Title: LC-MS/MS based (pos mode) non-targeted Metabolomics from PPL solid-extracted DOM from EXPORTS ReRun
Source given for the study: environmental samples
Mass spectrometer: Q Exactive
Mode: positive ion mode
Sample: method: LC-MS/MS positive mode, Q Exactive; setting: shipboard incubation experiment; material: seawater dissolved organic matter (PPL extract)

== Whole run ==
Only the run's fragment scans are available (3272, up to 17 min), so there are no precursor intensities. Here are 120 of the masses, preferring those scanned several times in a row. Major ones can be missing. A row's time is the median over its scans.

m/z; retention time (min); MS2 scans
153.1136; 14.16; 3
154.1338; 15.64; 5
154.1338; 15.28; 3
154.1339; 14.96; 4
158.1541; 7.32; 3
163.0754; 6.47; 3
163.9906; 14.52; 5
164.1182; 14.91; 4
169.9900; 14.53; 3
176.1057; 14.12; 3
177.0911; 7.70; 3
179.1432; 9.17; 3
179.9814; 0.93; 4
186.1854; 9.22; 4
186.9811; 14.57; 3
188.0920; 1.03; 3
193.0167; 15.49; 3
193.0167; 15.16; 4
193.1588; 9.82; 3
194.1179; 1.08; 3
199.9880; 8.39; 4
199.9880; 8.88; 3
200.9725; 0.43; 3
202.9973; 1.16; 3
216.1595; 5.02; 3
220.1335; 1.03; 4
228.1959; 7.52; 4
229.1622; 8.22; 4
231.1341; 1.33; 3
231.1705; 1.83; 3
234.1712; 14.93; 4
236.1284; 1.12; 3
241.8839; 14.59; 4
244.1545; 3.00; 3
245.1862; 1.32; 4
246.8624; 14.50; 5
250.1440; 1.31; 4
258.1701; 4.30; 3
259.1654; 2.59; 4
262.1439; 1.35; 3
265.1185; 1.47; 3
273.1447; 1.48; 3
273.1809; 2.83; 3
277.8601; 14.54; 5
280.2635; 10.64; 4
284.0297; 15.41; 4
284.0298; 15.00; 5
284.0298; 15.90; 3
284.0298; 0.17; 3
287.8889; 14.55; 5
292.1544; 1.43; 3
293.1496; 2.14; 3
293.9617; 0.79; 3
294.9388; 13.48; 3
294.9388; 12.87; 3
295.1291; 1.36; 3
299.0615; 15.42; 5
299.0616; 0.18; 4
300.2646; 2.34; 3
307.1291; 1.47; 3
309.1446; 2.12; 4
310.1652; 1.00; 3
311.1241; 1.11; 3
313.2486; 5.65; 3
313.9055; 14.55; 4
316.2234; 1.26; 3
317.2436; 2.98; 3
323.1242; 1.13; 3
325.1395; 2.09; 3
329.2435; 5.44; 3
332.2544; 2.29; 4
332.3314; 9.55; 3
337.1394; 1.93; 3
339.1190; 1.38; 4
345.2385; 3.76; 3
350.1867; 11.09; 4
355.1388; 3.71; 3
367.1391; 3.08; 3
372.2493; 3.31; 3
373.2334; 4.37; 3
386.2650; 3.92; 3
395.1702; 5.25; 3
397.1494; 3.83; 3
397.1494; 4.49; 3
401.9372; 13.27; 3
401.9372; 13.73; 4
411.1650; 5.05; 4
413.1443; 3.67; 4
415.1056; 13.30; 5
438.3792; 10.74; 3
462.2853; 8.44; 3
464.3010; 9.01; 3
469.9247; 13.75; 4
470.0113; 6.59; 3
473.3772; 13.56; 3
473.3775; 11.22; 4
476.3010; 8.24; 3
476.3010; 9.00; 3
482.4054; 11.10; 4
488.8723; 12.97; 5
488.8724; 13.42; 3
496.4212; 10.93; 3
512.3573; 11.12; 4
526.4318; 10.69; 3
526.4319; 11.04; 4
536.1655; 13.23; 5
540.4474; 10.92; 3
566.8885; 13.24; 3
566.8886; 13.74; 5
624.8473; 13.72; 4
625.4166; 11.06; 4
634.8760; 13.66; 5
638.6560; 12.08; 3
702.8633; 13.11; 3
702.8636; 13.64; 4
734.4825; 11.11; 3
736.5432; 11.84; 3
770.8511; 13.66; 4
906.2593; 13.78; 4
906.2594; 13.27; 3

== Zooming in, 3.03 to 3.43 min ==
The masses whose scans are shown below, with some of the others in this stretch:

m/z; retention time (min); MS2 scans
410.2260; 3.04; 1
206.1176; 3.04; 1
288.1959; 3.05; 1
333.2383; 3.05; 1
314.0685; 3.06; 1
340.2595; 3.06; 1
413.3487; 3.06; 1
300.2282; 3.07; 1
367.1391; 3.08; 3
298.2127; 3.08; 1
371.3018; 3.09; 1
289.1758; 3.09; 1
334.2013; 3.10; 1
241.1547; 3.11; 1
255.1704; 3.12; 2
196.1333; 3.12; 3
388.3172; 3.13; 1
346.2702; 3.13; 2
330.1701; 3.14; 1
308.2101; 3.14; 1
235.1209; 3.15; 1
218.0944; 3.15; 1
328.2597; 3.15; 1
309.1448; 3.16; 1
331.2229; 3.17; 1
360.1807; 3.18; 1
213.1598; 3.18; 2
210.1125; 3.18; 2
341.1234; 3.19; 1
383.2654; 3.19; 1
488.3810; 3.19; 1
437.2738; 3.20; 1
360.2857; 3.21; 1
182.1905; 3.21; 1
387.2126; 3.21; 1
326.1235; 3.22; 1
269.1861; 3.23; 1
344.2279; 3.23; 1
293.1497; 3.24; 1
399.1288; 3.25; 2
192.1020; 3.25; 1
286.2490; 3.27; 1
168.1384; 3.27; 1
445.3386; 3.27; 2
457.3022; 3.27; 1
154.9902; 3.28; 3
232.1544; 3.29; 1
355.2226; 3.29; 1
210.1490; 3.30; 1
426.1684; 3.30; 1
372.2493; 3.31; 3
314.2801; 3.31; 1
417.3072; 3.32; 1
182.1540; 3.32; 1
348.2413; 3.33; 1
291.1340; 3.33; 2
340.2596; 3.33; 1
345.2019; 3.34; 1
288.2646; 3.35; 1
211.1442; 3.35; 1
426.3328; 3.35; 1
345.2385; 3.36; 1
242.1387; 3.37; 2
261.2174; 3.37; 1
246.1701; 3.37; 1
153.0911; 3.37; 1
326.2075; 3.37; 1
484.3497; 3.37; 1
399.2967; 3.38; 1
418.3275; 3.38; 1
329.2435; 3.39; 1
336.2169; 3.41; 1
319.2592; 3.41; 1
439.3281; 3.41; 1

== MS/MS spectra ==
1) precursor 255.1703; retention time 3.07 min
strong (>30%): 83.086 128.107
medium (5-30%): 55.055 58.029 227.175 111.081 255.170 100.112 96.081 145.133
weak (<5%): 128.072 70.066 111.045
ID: Ion formula C13H23N2O3+; adduct and structure open.
Fragment ions: 55.055 C4H7+; 58.029 C2H4NO+; 83.086 C6H11+; 96.081 C6H10N+; 100.112 C6H14N+; 111.081 C7H11O+; 128.107 C7H14NO+; 145.133 C7H17N2O+; 227.175 C12H23N2O2+ (CO lost); 255.170 precursor

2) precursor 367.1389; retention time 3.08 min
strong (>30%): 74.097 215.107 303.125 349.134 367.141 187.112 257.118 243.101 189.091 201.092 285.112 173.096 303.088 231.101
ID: Ion C18H23O8+, likely [M+H]+ of C18H22O8; structure open.
Fragment ions: 173.096 C12H13O+; 187.112 C13H15O+; 201.092 C13H13O2+; 215.107 C14H15O2+; 231.101 C14H15O3+; 257.118 C16H17O3+; 303.088 C16H15O6+; 367.141 precursor

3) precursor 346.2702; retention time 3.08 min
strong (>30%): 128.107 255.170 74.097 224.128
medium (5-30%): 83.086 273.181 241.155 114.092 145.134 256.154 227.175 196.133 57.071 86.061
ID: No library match. No confident formula. Low-mass fragments fit 145.134 C7H17N2O+, 128.107 C7H14NO+, 114.092 C6H12NO+, 86.061 C4H8NO+, 83.086 C6H11+, 74.097 C4H12N+.

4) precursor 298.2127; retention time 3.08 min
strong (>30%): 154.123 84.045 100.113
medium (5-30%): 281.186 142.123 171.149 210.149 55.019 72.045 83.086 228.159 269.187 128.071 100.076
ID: Ion C15H28N3O3+, likely [M+H]+ of C15H27N3O3; structure open.
Fragment ions: 55.019 C3H3O+; 72.045 C3H6NO+; 83.086 C6H11+; 84.045 C4H6NO+; 100.076 C5H10NO+; 100.113 C6H14N+; 128.071 C6H10NO2+; 142.123 C8H16NO+; 154.123 C9H16NO+; 171.149 C9H19N2O+; 210.149 C12H20NO2+ (C3H8N2O lost); 228.159 C12H22NO3+ (C3H6N2 lost); 269.187 C14H25N2O3+ (CH3N lost); 281.186 C15H25N2O3+ (NH3 lost)

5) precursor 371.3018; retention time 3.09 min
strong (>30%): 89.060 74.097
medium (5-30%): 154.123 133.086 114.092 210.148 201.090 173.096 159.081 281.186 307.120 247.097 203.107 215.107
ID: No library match. No confident formula. Low-mass fragments fit 159.081 C11H11O+, 154.123 C9H16NO+, 114.092 C6H12NO+, 89.060 C4H9O2+, 74.097 C4H12N+. Commonly read as 89.060 (polyethylene glycol unit), though other structures fit.

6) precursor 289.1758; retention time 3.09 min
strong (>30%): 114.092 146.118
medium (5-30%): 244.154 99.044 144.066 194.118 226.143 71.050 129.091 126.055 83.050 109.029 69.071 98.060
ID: Ion C13H25N2O5+, likely [M+H]+ of C13H24N2O5; structure open.
Fragment ions: 69.071 C5H9+; 71.050 C4H7O+; 83.050 C5H7O+; 98.060 C5H8NO+; 99.044 C5H7O2+; 109.029 C6H5O2+; 114.092 C6H12NO+; 126.055 C6H8NO2+; 129.091 C7H13O2+; 144.066 C6H10NO3+; 146.118 C7H16NO2+; 194.118 C11H16NO2+; 226.143 C12H20NO3+ (CH5NO2 lost); 244.154 C12H22NO4+ (CH3NO lost)

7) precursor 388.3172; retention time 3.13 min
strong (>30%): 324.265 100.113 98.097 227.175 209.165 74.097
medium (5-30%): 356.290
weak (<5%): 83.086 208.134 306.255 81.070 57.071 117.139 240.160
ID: Ion C20H42N3O4+, likely [M+H]+ of C20H41N3O4; structure open.
Fragment ions: 74.097 C4H12N+; 81.070 C6H9+; 83.086 C6H11+; 98.097 C6H12N+; 100.113 C6H14N+; 208.134 C12H18NO2+; 209.165 C12H21N2O+; 227.175 C12H23N2O2+; 306.255 C18H32N3O+; 324.265 C18H34N3O2+

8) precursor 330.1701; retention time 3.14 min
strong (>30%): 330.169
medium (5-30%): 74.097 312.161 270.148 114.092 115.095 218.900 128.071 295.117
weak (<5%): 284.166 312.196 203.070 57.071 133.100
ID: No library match. No confident formula. Neutral losses: H2O to 312.161, CH2O2 to 284.166. Low-mass fragments fit 128.071 C6H10NO2+, 114.092 C6H12NO+, 74.097 C4H12N+, 57.071 C4H9+.

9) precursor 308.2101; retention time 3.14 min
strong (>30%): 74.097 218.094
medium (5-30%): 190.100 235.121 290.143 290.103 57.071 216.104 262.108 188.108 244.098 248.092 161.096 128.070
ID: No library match. No confident formula. Low-mass fragments fit 74.097 C4H12N+.

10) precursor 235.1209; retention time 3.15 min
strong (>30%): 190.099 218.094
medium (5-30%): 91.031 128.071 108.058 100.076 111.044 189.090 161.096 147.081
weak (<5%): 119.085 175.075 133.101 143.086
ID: Ion formula probably C10H20ClN2O2+. Another ion of the same compound would help confirm this.
Fragment ions: 91.031 C4H8Cl+; 100.076 C5H10NO+; 108.058 C4H11ClN+; 111.044 C6H7O2+; 119.085 C9H11+; 128.071 C6H10NO2+; 133.101 C10H13+; 190.099 C9H17ClNO+ (CH3NO lost); 218.094 C10H17ClNO2+ (NH3 lost)

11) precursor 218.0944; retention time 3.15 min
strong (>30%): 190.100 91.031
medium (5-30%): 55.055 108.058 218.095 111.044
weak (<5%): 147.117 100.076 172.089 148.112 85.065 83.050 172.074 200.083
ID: Ion C10H17ClNO2+, likely [M+H]+ of C10H16ClNO2; structure open.
Fragment ions: 55.055 C4H7+; 91.031 C4H8Cl+; 100.076 C5H10NO+; 108.058 C4H11ClN+; 111.044 C6H7O2+; 172.089 C9H15ClN+ (CH2O2 lost); 190.100 C9H17ClNO+ (CO lost); 218.095 precursor

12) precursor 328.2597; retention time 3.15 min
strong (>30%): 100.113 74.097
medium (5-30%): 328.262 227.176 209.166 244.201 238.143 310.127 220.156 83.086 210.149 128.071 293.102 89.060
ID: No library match. Formula candidates: C17H34N3O3+ 0.55. Top candidate: [M+H]+ of C17H33N3O3. Under C17H34N3O3+: peaks explained: 227.176 C12H23N2O2+, 210.149 C12H20NO2+, 209.166 C12H21N2O+, 128.071 C6H10NO2+, 100.113 C6H14N+, 83.086 C6H11+, 74.097 C4H12N+.

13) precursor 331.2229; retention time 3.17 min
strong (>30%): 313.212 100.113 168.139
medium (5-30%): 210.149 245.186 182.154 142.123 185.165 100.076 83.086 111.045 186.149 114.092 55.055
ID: Ion C16H31N2O5+, likely [M+H]+ of C16H30N2O5; structure open.
Fragment ions: 55.055 C4H7+; 83.086 C6H11+; 100.076 C5H10NO+; 100.113 C6H14N+; 111.045 C6H7O2+; 114.092 C6H12NO+; 142.123 C8H16NO+; 168.139 C10H18NO+; 182.154 C11H20NO+; 185.165 C10H21N2O+; 186.149 C10H20NO2+; 210.149 C12H20NO2+; 245.186 C12H25N2O3+ (C4H6O2 lost); 313.212 C16H29N2O4+ (H2O lost)

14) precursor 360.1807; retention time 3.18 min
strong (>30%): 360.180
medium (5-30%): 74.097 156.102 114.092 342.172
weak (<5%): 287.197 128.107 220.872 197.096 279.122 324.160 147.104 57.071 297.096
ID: Ion C20H26NO5+, likely [M+H]+ of C20H25NO5; structure open.
Ranked candidates for C20H25NO5 [M+H]+: C=C1CC23CC4(O)C5C6(C)CC(=O)CC57C2C(O)C1C(O)C3(O)C7N4C6 (in silico) 0.11; CC(C)C12OC1C1OC13C1(C)CCC4=C(COC4=O)C1CC1OC13C2N 0.05; C=C1CC23CC4(O)C5C6(C)CC(=O)CC57C(C2C(O)C1C(O)C37O)N4C6 (in silico) 0.05; none of these 0.79
Fragment ions: 57.071 C4H9+; 74.097 C4H12N+; 114.092 C6H12NO+; 128.107 C7H14NO+; 156.102 C8H14NO2+; 324.160 C20H22NO3+ (2 H2O lost); 342.172 C20H24NO4+ (H2O lost); 360.180 precursor

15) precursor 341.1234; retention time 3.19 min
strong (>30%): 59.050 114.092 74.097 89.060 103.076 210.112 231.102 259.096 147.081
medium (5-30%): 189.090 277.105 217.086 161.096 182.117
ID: Ion C16H21O8+, likely [M+H]+ of C16H20O8; structure open.
Fragment ions: 59.050 C3H7O+; 89.060 C4H9O2+; 103.076 C5H11O2+; 147.081 C10H11O+; 161.096 C11H13O+; 231.102 C14H15O3+

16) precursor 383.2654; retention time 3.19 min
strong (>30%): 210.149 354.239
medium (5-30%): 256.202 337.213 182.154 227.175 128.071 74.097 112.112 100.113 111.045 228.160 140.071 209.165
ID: Ion C19H35N4O4+, likely [M+H]+ of C19H34N4O4; structure open.
Fragment ions: 74.097 C4H12N+; 100.113 C6H14N+; 111.045 C6H7O2+; 112.112 C7H14N+; 128.071 C6H10NO2+; 140.071 C7H10NO2+; 182.154 C11H20NO+; 209.165 C12H21N2O+; 210.149 C12H20NO2+; 227.175 C12H23N2O2+; 228.160 C12H22NO3+; 256.202 C13H26N3O2+; 337.213 C18H29N2O4+ (CH6N2 lost); 354.239 C18H32N3O4+ (CH3N lost)

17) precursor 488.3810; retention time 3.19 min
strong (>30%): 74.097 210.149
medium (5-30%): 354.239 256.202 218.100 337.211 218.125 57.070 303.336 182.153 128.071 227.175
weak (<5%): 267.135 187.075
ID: Ion formula C24H50N5O5+; adduct and structure open. Another ion of the same compound would help confirm this.
Fragment ions: 57.070 C4H9+; 74.097 C4H12N+; 128.071 C6H10NO2+; 187.075 C12H11O2+; 210.149 C12H20NO2+; 218.125 C7H16N5O3+; 256.202 C13H26N3O2+; 267.135 C13H19N2O4+

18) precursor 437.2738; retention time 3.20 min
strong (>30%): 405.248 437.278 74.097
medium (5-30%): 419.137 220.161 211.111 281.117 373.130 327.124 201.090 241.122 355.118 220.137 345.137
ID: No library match. No confident formula. Neutral losses: CH4O to 405.248. Low-mass fragments fit 74.097 C4H12N+.

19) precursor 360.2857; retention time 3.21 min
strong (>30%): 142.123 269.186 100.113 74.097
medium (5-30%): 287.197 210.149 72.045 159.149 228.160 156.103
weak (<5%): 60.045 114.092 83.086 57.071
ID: Ion C18H38N3O4+, likely [M+NH4]+ of C18H34N2O4; structure open. A better scan would help confirm this.
Fragment ions: 60.045 C2H6NO+; 72.045 C3H6NO+; 74.097 C4H12N+; 83.086 C6H11+; 100.113 C6H14N+; 114.092 C6H12NO+; 142.123 C8H16NO+; 156.103 C8H14NO2+; 159.149 C8H19N2O+; 228.160 C12H22NO3+; 287.197 C14H27N2O4+ (C4H11N lost)

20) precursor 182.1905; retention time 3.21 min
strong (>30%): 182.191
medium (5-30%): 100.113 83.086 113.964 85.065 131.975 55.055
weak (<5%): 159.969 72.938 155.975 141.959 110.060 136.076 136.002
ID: Ion formula C12H24N+; adduct and structure open.
Fragment ions: 55.055 C4H7+; 83.086 C6H11+ (C6H13N lost); 100.113 C6H14N+ (C6H10 lost); 182.191 precursor

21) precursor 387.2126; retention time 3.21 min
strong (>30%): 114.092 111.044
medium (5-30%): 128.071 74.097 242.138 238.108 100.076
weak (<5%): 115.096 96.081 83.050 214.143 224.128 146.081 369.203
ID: Ion formula probably C18H31N2O7+.
Fragment ions: 74.097 C4H12N+; 83.050 C5H7O+; 96.081 C6H10N+; 100.076 C5H10NO+; 111.044 C6H7O2+; 114.092 C6H12NO+; 128.071 C6H10NO2+; 238.108 C12H16NO4+

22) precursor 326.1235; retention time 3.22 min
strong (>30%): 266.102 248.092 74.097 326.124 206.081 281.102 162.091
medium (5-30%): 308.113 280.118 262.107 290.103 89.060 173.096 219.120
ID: Ion C15H20NO7+, likely [M+H]+ of C15H19NO7; structure open.
Fragment ions: 74.097 C4H12N+; 89.060 C4H9O2+; 162.091 C10H12NO+; 173.096 C12H13O+; 206.081 C11H12NO3+; 248.092 C13H14NO4+ (C2H6O3 lost); 266.102 C13H16NO5+ (C2H4O2 lost); 280.118 C14H18NO5+ (CH2O2 lost); 281.102 C14H17O6+ (CH3NO lost); 290.103 C15H16NO5+ (2 H2O lost); 308.113 C15H18NO6+ (H2O lost); 326.124 precursor

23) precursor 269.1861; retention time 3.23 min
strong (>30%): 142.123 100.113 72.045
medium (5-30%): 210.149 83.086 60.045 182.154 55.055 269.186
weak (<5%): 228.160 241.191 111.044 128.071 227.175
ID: Ion formula probably C14H25N2O3+.
Fragment ions: 55.055 C4H7+; 60.045 C2H6NO+; 72.045 C3H6NO+; 83.086 C6H11+; 100.113 C6H14N+; 142.123 C8H16NO+; 182.154 C11H20NO+ (C3H5NO2 lost); 210.149 C12H20NO2+ (C2H5NO lost); 228.160 C12H22NO3+ (C2H3N lost); 269.186 precursor

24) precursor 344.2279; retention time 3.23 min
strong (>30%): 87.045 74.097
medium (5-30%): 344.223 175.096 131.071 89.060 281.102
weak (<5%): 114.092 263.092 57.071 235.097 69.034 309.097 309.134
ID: Ion formula probably C14H34NO8+.
Fragment ions: 87.045 C4H7O2+; 89.060 C4H9O2+; 131.071 C6H11O3+; 175.096 C8H15O4+

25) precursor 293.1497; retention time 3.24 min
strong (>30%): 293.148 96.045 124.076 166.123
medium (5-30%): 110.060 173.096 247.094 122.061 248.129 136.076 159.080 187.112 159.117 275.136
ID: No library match. Formula candidates: C15H21N2O4+ 0.91. Top candidate: [M+H]+ of C15H20N2O4. Under C15H21N2O4+: assigned ions: 248.129 C14H18NO3+, 187.112 C13H15O+, 173.096 C12H13O+, 166.123 C10H16NO+, 159.117 C12H15+, 159.080 C11H11O+, 136.076 C8H10NO+, 124.076 C7H10NO+, 122.061 C7H8NO+, 110.060 C6H8NO+, 96.045 C5H6NO+. Neutral losses: CH3NO to 248.129.

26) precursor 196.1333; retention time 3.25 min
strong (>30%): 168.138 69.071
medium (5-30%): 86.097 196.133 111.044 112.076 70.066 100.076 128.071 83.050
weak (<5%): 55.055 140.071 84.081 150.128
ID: Level 3: related to the [M+H]+ ion of N-Vinylcaprolactam, C=CN1CCCCCC1=O, with +C3H4O (+56.0262 Da). (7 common, 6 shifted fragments) Formula C11H17NO2, [M+H]+. The formula is firmer than the structure.
Fragment ions: 55.055 C4H7+; 69.071 C5H9+; 70.066 C4H8N+; 84.081 C5H10N+; 100.076 C5H10NO+ (C6H8O lost); 111.044 C6H7O2+ (C5H11N lost); 112.076 C6H10NO+ (C5H8O lost); 128.071 C6H10NO2+ (C5H8 lost); 168.138 C10H18NO+ (CO lost); 196.133 precursor

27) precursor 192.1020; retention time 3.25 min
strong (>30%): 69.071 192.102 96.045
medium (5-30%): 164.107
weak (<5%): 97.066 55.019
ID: Ion formula C11H14NO2+; adduct and structure open.
Fragment ions: 69.071 C5H9+; 96.045 C5H6NO+ (C6H8O lost); 97.066 C6H9O+ (C5H5NO lost); 164.107 C10H14NO+ (CO lost); 192.102 precursor

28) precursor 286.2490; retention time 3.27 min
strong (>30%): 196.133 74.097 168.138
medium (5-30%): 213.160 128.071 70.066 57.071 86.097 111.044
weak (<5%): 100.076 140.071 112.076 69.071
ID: Ion formula probably C15H32N3O2+. Another ion of the same compound would help confirm this.
Fragment ions: 57.071 C4H9+; 70.066 C4H8N+; 74.097 C4H12N+; 86.097 C5H12N+; 100.076 C5H10NO+; 111.044 C6H7O2+; 128.071 C6H10NO2+; 140.071 C7H10NO2+; 168.138 C10H18NO+; 213.160 C11H21N2O2+ (C4H11N lost)

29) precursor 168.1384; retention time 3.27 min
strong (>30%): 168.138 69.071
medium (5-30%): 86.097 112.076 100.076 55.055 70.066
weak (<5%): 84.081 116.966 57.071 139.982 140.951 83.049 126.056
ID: Ion formula C10H18NO+; adduct and structure open.
Fragment ions: 55.055 C4H7+; 57.071 C4H9+; 69.071 C5H9+ (C5H9NO lost); 70.066 C4H8N+ (C6H10O lost); 83.049 C5H7O+ (C5H11N lost); 84.081 C5H10N+ (C5H8O lost); 86.097 C5H12N+ (C5H6O lost); 100.076 C5H10NO+ (C5H8 lost); 112.076 C6H10NO+ (C4H8 lost); 168.138 precursor

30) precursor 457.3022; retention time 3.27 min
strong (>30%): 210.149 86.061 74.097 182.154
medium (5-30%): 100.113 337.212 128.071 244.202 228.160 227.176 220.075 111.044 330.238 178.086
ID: Ion C22H41N4O6+, likely [M+H]+ of C22H40N4O6; structure open.
Ranked candidates for C22H40N4O6 [M+H]+: NC(=O)CCCCC(=O)NCCCCCCNC(=O)CCCCC(=O)NCCCC(=O)O (in silico) 0.16; none of these 0.84
Fragment ions: 74.097 C4H12N+; 86.061 C4H8NO+; 100.113 C6H14N+; 111.044 C6H7O2+; 128.071 C6H10NO2+; 178.086 C10H12NO2+; 182.154 C11H20NO+; 210.149 C12H20NO2+; 227.176 C12H23N2O2+; 228.160 C12H22NO3+; 244.202 C12H26N3O2+

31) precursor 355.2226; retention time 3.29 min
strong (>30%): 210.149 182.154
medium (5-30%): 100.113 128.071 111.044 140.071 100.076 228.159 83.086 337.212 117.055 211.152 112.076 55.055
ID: Ion formula C18H31N2O5+; adduct and structure open.
Fragment ions: 55.055 C4H7+; 83.086 C6H11+; 100.076 C5H10NO+; 100.113 C6H14N+; 111.044 C6H7O2+; 112.076 C6H10NO+; 117.055 C5H9O3+; 128.071 C6H10NO2+; 140.071 C7H10NO2+; 182.154 C11H20NO+; 210.149 C12H20NO2+

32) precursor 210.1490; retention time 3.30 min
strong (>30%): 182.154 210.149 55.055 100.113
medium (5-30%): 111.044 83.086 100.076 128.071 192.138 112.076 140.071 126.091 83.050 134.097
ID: Ion formula C12H20NO2+; adduct and structure open. May be an in-source fragment.
Fragment ions: 55.055 C4H7+; 83.050 C5H7O+; 83.086 C6H11+; 100.076 C5H10NO+; 100.113 C6H14N+; 111.044 C6H7O2+ (C6H13N lost); 112.076 C6H10NO+ (C6H10O lost); 126.091 C7H12NO+ (C5H8O lost); 128.071 C6H10NO2+ (C6H10 lost); 134.097 C9H12N+ (C3H8O2 lost); 140.071 C7H10NO2+ (C5H10 lost); 182.154 C11H20NO+ (CO lost); 192.138 C12H18NO+ (H2O lost); 210.149 precursor

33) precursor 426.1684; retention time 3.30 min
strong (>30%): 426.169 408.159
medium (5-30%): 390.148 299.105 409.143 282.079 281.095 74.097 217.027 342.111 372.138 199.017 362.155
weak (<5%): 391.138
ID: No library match. No confident formula. Neutral losses: NH3 to 409.143, H2O to 408.159, 2 H2O to 390.148, 3 H2O to 372.138. Low-mass fragments fit 74.097 C4H12N+.

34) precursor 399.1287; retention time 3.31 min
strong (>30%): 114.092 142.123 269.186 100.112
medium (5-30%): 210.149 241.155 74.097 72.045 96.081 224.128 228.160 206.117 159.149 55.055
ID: Ion formula C18H23O10+; adduct and structure open. A better scan would help confirm this. Much of the strong signal is not assigned to this ion.

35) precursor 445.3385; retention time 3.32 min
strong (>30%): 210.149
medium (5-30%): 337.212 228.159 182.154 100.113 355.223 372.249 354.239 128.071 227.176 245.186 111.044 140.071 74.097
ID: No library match. Formula candidates: C22H45N4O5+ 0.21. Low-mass fragments fit 140.071 C7H10NO2+, 128.071 C6H10NO2+, 111.044 C6H7O2+, 100.113 C6H14N+, 74.097 C4H12N+.

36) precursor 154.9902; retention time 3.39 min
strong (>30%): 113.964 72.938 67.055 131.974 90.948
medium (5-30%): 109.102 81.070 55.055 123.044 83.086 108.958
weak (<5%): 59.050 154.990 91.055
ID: Reads as iron adduct ion (FeC4H7N2O+).

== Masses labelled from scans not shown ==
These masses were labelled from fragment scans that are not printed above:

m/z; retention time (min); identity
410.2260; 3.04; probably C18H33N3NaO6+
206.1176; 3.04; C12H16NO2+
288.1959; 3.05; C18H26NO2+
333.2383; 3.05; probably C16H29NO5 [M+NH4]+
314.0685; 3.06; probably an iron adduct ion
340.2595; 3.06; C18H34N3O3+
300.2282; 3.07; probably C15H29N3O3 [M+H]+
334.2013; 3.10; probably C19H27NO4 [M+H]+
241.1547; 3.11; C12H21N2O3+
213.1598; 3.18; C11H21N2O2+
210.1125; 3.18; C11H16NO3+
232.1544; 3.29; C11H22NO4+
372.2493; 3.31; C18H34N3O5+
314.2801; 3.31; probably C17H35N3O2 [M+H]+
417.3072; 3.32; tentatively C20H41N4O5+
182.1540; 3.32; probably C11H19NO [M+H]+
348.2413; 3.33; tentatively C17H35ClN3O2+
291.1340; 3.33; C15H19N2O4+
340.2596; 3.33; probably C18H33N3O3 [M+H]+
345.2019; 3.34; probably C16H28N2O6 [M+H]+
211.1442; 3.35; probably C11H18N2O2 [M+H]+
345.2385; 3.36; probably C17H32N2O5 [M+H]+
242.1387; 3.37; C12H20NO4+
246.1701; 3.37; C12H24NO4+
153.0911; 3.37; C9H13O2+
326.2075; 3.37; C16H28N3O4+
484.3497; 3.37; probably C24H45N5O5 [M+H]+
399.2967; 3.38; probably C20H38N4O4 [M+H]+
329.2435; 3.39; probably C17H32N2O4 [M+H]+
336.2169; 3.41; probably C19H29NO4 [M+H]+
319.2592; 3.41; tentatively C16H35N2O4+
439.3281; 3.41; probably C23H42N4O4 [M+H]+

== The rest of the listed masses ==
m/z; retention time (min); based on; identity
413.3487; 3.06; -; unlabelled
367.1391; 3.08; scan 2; probably C18H22O8 [M+H]+
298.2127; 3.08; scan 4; probably C15H27N3O3 [M+H]+
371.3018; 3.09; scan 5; unlabelled
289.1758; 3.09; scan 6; probably C13H24N2O5 [M+H]+
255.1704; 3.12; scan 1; C13H23N2O3+
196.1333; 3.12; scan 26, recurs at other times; probably C11H17NO2 [M+H]+ (perhaps background, or a peak's tail)
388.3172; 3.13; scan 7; probably C20H41N3O4 [M+H]+
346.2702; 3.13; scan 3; unlabelled
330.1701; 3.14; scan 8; unlabelled
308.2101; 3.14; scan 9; unlabelled
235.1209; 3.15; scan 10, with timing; probably [M+NH4]+ of the molecule that gives 218.0944 (C10H16ClNO2)
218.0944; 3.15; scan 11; probably C10H16ClNO2 [M+H]+
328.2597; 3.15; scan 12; unlabelled
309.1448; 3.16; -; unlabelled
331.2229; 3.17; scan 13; probably C16H30N2O5 [M+H]+
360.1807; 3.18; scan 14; probably C20H25NO5 [M+H]+
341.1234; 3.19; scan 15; probably C16H20O8 [M+H]+
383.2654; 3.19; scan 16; probably C19H34N4O4 [M+H]+
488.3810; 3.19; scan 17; probably C24H50N5O5+
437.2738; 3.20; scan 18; unlabelled
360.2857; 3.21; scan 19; probably C18H34N2O4 [M+NH4]+
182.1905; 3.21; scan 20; C12H24N+
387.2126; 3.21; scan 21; tentatively C18H31N2O7+
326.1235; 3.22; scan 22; probably C15H19NO7 [M+H]+
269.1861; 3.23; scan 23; tentatively C14H25N2O3+
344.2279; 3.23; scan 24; tentatively C14H34NO8+
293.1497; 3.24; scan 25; unlabelled
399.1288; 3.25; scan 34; probably C18H23O10+ (the spectrum may be mixed)
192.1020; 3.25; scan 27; C11H14NO2+
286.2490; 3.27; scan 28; tentatively C15H32N3O2+
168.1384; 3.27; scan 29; C10H18NO+
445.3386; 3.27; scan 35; unlabelled
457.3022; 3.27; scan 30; probably C22H40N4O6 [M+H]+
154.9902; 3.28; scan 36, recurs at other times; probably an iron adduct ion (perhaps background, or a peak's tail)
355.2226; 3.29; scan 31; C18H31N2O5+
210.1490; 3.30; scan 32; C12H20NO2+
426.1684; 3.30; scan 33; unlabelled
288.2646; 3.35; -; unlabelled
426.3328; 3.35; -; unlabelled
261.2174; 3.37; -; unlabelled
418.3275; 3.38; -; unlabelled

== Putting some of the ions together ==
- At 3.15 min, 2 masses probably come from one molecule, C10H16ClNO2: 218.0944 [M+H]+ and 235.1209 [M+NH4]+.